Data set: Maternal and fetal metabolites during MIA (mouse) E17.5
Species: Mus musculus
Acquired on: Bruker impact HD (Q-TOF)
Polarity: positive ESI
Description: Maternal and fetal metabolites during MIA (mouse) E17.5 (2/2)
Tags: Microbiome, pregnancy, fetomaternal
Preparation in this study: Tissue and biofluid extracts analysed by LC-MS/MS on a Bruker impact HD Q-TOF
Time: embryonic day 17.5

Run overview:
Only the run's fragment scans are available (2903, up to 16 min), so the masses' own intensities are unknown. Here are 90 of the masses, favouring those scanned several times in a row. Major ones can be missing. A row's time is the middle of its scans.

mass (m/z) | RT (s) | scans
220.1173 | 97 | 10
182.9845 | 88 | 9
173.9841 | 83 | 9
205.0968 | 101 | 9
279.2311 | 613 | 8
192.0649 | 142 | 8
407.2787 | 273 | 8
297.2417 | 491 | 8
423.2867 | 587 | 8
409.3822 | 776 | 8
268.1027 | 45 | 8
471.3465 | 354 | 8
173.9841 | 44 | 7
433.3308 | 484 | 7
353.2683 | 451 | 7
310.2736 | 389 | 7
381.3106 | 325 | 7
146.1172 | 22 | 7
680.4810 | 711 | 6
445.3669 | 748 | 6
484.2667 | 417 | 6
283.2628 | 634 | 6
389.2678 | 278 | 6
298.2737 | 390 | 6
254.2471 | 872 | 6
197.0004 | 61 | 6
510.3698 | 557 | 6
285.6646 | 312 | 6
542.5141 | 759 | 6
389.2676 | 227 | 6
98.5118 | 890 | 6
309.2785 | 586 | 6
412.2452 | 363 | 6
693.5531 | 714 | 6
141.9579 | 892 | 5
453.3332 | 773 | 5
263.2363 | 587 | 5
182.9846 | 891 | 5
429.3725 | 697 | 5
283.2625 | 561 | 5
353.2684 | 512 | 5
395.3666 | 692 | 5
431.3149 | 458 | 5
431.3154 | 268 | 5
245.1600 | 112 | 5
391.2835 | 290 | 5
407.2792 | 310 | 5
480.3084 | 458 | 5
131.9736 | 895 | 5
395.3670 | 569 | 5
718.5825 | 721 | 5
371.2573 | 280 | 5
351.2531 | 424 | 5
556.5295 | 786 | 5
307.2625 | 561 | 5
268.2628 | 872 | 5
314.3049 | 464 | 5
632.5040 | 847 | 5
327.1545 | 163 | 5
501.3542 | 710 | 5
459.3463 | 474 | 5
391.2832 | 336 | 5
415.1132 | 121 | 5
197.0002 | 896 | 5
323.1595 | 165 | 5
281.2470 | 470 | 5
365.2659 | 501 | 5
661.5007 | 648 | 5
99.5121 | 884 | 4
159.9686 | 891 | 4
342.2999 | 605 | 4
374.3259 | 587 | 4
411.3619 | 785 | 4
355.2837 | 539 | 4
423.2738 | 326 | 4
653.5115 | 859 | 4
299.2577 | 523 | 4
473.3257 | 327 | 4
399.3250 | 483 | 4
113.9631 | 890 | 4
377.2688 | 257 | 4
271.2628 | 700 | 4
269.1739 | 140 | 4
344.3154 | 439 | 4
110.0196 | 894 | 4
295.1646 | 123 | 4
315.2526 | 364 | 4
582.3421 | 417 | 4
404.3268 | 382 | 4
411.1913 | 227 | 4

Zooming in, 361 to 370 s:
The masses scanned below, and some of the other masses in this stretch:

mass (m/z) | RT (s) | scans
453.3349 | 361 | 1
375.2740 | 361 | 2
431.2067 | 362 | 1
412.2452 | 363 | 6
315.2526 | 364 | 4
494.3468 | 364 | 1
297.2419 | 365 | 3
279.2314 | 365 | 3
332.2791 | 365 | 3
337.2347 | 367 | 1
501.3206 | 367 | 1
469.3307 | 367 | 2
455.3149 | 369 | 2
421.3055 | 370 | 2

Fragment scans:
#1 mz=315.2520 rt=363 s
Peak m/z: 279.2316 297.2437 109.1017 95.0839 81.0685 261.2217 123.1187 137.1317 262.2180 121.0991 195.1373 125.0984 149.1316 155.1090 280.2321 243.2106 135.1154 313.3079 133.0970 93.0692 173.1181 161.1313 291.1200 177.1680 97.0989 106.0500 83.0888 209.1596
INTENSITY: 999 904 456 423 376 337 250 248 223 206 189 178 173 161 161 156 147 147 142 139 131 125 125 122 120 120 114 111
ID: Ion formula probably C18H35O4+. This ion alone may not settle the call.

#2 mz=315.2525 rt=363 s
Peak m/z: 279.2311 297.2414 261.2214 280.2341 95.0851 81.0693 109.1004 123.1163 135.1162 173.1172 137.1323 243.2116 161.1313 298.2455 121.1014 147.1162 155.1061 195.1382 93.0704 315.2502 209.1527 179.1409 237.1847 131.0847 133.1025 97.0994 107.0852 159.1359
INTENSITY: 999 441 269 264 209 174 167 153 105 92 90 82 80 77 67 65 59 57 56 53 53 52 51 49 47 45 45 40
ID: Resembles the [M+H]+ spectrum of FA 18:2;O (m/z 297.2424); the precursor differs by +H2O. That gives C18H35O4+. The scaffold is a hypothesis.
Fragment ions:
315.2502 = precursor
297.2414 = C18H33O3+ (loss of H2O)
279.2311 = C18H31O2+ (loss of 2 H2O)
261.2214 = C18H29O+ (loss of 3 H2O)
161.1313 = C12H17+
147.1162 = C11H15+
137.1323 = C10H17+ (loss of C8H18O4)
135.1162 = C10H15+
131.0847 = C10H11+
123.1163 = C9H15+ (loss of C9H20O4)
121.1014 = C9H13+
109.1004 = C8H13+
107.0852 = C8H11+
95.0851 = C7H11+
93.0704 = C7H9+
81.0693 = C6H9+

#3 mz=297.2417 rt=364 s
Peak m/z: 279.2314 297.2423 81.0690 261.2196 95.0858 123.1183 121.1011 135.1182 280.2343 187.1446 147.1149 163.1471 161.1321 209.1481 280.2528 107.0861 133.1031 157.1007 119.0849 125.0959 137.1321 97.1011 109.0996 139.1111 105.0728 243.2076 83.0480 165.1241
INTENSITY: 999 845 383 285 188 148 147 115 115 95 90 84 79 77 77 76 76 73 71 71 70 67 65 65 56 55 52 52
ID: Ion formula C18H33O3+; adduct and structure open. Possibly formed in the source. Confidence 1.00.
Fragment ions:
297.2423 = precursor
279.2314 = C18H31O2+ (loss of H2O)
261.2196 = C18H29O+ (loss of 2 H2O)
163.1471 = C12H19+ (loss of C6H14O3)
161.1321 = C12H17+
157.1007 = C12H13+
139.1111 = C9H15O+ (loss of C9H18O2)
137.1321 = C10H17+ (loss of C8H16O3)
125.0959 = C8H13O+ (loss of C10H20O2)
121.1011 = C9H13+ (loss of C9H20O3)
119.0849 = C9H11+
107.0861 = C8H11+ (loss of C10H22O3)
97.1011 = C7H13+
95.0858 = C7H11+
83.0480 = C5H7O+
81.0690 = C6H9+

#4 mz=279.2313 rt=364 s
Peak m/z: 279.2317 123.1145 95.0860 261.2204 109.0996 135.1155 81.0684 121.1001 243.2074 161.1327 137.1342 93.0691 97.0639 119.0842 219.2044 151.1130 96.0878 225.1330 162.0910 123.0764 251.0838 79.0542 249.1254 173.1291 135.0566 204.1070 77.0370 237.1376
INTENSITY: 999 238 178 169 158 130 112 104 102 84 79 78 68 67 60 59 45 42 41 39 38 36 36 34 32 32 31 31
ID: Ion formula C18H31O2+; adduct and structure open.

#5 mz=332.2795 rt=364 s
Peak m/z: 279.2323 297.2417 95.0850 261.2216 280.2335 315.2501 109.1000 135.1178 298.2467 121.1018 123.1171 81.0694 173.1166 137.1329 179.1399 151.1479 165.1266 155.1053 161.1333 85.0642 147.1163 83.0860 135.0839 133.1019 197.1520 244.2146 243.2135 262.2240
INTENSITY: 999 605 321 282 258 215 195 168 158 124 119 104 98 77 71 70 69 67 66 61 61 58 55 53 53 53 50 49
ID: Likely formula C18H34O4 ([M+NH4]+, ion C18H38NO4+).

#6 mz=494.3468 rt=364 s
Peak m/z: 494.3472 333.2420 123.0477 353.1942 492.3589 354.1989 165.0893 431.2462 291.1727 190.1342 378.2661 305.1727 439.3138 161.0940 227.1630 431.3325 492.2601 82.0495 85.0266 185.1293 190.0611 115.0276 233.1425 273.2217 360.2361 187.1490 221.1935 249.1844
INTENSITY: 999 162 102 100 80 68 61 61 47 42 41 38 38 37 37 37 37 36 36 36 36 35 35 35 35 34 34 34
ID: Ion formula probably C28H48NO6+.

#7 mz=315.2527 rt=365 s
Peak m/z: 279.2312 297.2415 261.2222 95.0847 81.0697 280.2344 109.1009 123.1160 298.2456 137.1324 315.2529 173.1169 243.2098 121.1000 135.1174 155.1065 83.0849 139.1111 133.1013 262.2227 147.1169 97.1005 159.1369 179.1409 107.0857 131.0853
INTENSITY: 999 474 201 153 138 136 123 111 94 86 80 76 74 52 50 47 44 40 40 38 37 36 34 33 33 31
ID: Appears at about the same time as scan 5, and the two masses fit one molecule, C18H34O4, as [M+NH4]+ there and [M+H]+ here. So this ion is probably C18H35O4+.
Fragment ions:
315.2529 = precursor
297.2415 = C18H33O3+ (loss of H2O)
279.2312 = C18H31O2+ (loss of 2 H2O)
243.2098 = C18H27+
147.1169 = C11H15+
139.1111 = C9H15O+ (loss of C9H20O3)
137.1324 = C10H17+ (loss of C8H18O4)
133.1013 = C10H13+
131.0853 = C10H11+
123.1160 = C9H15+ (loss of C9H20O4)
121.1000 = C9H13+
109.1009 = C8H13+
107.0857 = C8H11+
97.1005 = C7H13+
95.0847 = C7H11+
83.0849 = C6H11+
81.0697 = C6H9+

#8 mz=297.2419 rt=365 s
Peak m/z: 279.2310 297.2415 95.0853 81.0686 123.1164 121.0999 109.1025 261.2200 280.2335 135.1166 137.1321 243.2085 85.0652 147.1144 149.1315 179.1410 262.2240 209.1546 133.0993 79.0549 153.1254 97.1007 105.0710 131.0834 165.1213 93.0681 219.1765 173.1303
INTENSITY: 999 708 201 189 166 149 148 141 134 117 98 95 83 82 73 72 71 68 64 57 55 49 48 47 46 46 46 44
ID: Appears at about the same time as scan 5, and together they fit one molecule, C18H34O4, as [M+NH4]+ there and [M+H-H2O]+ here. That would make the ion C18H33O3+.
Fragment ions:
297.2415 = precursor
279.2310 = C18H31O2+ (loss of H2O)
261.2200 = C18H29O+ (loss of 2 H2O)
149.1315 = C11H17+ (loss of C7H16O3)
137.1321 = C10H17+ (loss of C8H16O3)
135.1166 = C10H15+ (loss of C8H18O3)
123.1164 = C9H15+ (loss of C9H18O3)
121.0999 = C9H13+ (loss of C9H20O3)
97.1007 = C7H13+
95.0853 = C7H11+
85.0652 = C5H9O+
81.0686 = C6H9+
79.0549 = C6H7+

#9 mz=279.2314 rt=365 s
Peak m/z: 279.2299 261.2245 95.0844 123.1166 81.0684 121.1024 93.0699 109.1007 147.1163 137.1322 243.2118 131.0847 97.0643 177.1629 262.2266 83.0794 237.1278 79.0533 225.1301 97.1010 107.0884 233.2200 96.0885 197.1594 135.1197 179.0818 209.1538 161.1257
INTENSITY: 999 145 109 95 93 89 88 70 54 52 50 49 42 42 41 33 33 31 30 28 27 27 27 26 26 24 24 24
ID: Elutes with scan 5, and the two masses fit one molecule, C18H34O4, as [M+NH4]+ there and [M+H-2H2O]+ here. That would make the ion C18H31O2+.

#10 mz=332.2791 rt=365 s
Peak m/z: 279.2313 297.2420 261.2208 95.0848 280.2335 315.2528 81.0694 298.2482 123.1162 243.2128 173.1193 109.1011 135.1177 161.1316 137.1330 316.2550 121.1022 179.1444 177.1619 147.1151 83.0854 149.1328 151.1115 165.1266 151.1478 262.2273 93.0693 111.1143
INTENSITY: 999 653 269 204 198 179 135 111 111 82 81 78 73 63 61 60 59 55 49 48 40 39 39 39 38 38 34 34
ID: Likely formula C18H34O4 ([M+NH4]+, ion C18H38NO4+). Confidence 0.97.
Fragment ions:
315.2528 = C18H35O4+ (loss of NH3)
297.2420 = C18H33O3+ (loss of H2O + NH3)
279.2313 = C18H31O2+ (loss of 2 H2O + NH3)
261.2208 = C18H29O+
161.1316 = C12H17+
123.1162 = C9H15+
109.1011 = C8H13+
95.0848 = C7H11+
83.0854 = C6H11+
81.0694 = C6H9+

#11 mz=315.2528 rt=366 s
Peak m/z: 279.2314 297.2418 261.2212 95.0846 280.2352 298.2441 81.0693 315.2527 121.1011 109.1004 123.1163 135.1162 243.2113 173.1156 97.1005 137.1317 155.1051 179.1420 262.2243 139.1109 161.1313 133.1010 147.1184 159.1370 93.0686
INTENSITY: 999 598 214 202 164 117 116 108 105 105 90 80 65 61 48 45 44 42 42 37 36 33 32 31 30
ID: Appears at about the same time as scan 5, and together they fit one molecule, C18H34O4, as [M+NH4]+ there and [M+H]+ here. The ion is then C18H35O4+.
Fragment ions:
315.2527 = precursor
297.2418 = C18H33O3+ (loss of H2O)
279.2314 = C18H31O2+ (loss of 2 H2O)
261.2212 = C18H29O+ (loss of 3 H2O)
173.1156 = C9H17O3+ (loss of C9H18O)
155.1051 = C9H15O2+ (loss of C9H20O2)
137.1317 = C10H17+ (loss of C8H18O4)
135.1162 = C10H15+
123.1163 = C9H15+ (loss of C9H20O4)
121.1011 = C9H13+
109.1004 = C8H13+
97.1005 = C7H13+
95.0846 = C7H11+
81.0693 = C6H9+

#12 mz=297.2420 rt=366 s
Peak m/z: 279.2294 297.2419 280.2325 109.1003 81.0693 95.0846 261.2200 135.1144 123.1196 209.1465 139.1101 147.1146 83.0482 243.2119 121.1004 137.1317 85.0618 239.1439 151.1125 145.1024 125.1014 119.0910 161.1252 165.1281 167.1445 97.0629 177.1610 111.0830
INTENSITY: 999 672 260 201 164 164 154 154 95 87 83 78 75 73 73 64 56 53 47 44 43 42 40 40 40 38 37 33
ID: Appears at about the same time as scan 5, and together they fit one molecule, C18H34O4, as [M+NH4]+ there and [M+H-H2O]+ here. The ion is then C18H33O3+.
Fragment ions:
297.2419 = precursor
279.2294 = C18H31O2+ (loss of H2O)
261.2200 = C18H29O+ (loss of 2 H2O)
137.1317 = C10H17+ (loss of C8H16O3)
121.1004 = C9H13+ (loss of C9H20O3)
109.1003 = C8H13+ (loss of C10H20O3)
95.0846 = C7H11+
83.0482 = C5H7O+
81.0693 = C6H9+

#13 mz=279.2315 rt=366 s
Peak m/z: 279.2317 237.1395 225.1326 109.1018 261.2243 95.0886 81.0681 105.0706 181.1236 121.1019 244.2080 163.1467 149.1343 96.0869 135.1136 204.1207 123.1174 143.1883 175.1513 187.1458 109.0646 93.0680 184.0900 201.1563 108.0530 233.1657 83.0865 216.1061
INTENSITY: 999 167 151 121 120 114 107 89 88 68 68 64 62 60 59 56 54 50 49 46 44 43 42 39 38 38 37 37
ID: Comes out with scan 5, and the two masses fit one molecule, C18H34O4, as [M+NH4]+ there and [M+H-2H2O]+ here. The ion is then C18H31O2+.

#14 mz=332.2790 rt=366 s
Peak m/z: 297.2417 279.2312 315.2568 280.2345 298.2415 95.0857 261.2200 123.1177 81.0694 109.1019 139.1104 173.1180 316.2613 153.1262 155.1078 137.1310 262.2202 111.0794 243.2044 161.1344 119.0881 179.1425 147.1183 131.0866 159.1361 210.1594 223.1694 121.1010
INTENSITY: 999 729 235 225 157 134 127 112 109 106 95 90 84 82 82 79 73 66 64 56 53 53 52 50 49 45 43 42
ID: Neutral losses: H2O + NH3 to 297.2417. Ranked ion formulas (unconfirmed): C18H38NO4+ 0.70. Under C18H38NO4+: fragments: 297.2417 C18H33O3+, 279.2312 C18H31O2+, 261.2200 C18H29O+, 179.1425 C12H19O+, 153.1262 C10H17O+, 139.1104 C9H15O+, 137.1310 C10H17+, 121.1010 C9H13+, 111.0794 C7H11O+, 95.0857 C7H11+, 81.0694 C6H9+.

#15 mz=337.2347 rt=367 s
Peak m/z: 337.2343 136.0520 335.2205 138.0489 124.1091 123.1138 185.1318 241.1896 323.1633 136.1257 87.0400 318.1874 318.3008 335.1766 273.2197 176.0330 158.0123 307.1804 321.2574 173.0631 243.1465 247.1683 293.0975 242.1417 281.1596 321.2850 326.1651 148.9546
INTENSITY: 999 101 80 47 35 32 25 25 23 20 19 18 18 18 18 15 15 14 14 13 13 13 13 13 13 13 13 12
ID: Appears at about the same time as scan 5, and the two masses fit one molecule, C18H34O4, as [M+NH4]+ there and [M+Na]+ here. The ion is then C18H34NaO4+.

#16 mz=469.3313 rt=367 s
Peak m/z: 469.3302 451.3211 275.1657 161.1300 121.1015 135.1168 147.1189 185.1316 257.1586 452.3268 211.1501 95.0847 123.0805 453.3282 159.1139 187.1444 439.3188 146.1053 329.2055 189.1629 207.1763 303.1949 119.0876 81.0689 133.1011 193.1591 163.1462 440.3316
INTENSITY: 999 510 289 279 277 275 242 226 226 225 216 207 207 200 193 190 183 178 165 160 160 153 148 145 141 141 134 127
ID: Ion formula C30H45O4+; adduct and structure open.

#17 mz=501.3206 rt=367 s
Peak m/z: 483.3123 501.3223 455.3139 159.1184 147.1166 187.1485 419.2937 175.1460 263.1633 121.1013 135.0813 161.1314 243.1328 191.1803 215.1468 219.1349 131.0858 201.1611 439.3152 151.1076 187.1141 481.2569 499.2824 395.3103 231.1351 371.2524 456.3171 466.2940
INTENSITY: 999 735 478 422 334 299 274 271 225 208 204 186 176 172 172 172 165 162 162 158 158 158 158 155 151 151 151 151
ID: Neutral losses: CH2O2 to 455.3139. Fragments with one fitting formula: 161.1314 C12H17+, 147.1166 C11H15+, 131.0858 C10H11+, 121.1013 C9H13+.

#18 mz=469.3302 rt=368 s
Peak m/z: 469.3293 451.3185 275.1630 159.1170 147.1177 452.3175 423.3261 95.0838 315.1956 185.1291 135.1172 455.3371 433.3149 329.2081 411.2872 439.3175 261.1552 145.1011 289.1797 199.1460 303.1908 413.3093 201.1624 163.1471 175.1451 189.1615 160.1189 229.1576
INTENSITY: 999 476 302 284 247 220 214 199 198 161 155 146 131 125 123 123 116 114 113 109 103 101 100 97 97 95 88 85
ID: Ion formula probably C30H45O4+. This scan alone may not settle the call. Confidence 0.84.
Fragment ions:
469.3293 = precursor
451.3185 = C30H43O3+ (loss of H2O)
439.3175 = C29H43O3+ (loss of CH2O)
423.3261 = C29H43O2+ (loss of CH2O2)
411.2872 = C27H39O3+ (loss of C3H6O)
315.1956 = C20H27O3+ (loss of C10H18O)
289.1797 = C18H25O3+ (loss of C12H20O)
275.1630 = C17H23O3+ (loss of C13H22O)
229.1576 = C16H21O+
201.1624 = C15H21+
163.1471 = C12H19+
159.1170 = C12H15+
145.1011 = C11H13+
135.1172 = C10H15+

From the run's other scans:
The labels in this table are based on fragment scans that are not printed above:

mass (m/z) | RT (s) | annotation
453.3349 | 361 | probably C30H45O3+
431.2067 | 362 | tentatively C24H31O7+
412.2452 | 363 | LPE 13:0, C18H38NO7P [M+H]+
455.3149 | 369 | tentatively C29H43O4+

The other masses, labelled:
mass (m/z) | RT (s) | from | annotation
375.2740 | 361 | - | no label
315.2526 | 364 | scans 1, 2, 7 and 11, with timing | probably [M+H]+ of the molecule that gives 332.2791 (C18H34O4)
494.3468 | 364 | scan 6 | tentatively C28H48NO6+
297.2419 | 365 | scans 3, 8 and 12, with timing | probably [M+H-H2O]+ of the molecule that gives 332.2791 (C18H34O4)
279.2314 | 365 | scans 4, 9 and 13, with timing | probably [M+H-2H2O]+ of the molecule that gives 332.2791 (C18H34O4)
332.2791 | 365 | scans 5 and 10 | probably C18H34O4 [M+NH4]+
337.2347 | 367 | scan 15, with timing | probably [M+Na]+ of the molecule that gives 332.2791 (C18H34O4)
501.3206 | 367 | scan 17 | no label
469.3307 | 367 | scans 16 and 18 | probably C30H45O4+
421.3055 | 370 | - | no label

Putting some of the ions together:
- At 365 s, 5 masses probably come from one molecule, C18H34O4: 332.2791 [M+NH4]+, 315.2526 [M+H]+, 337.2347 [M+Na]+, 297.2419 [M+H-H2O]+ and 279.2314 [M+H-2H2O]+.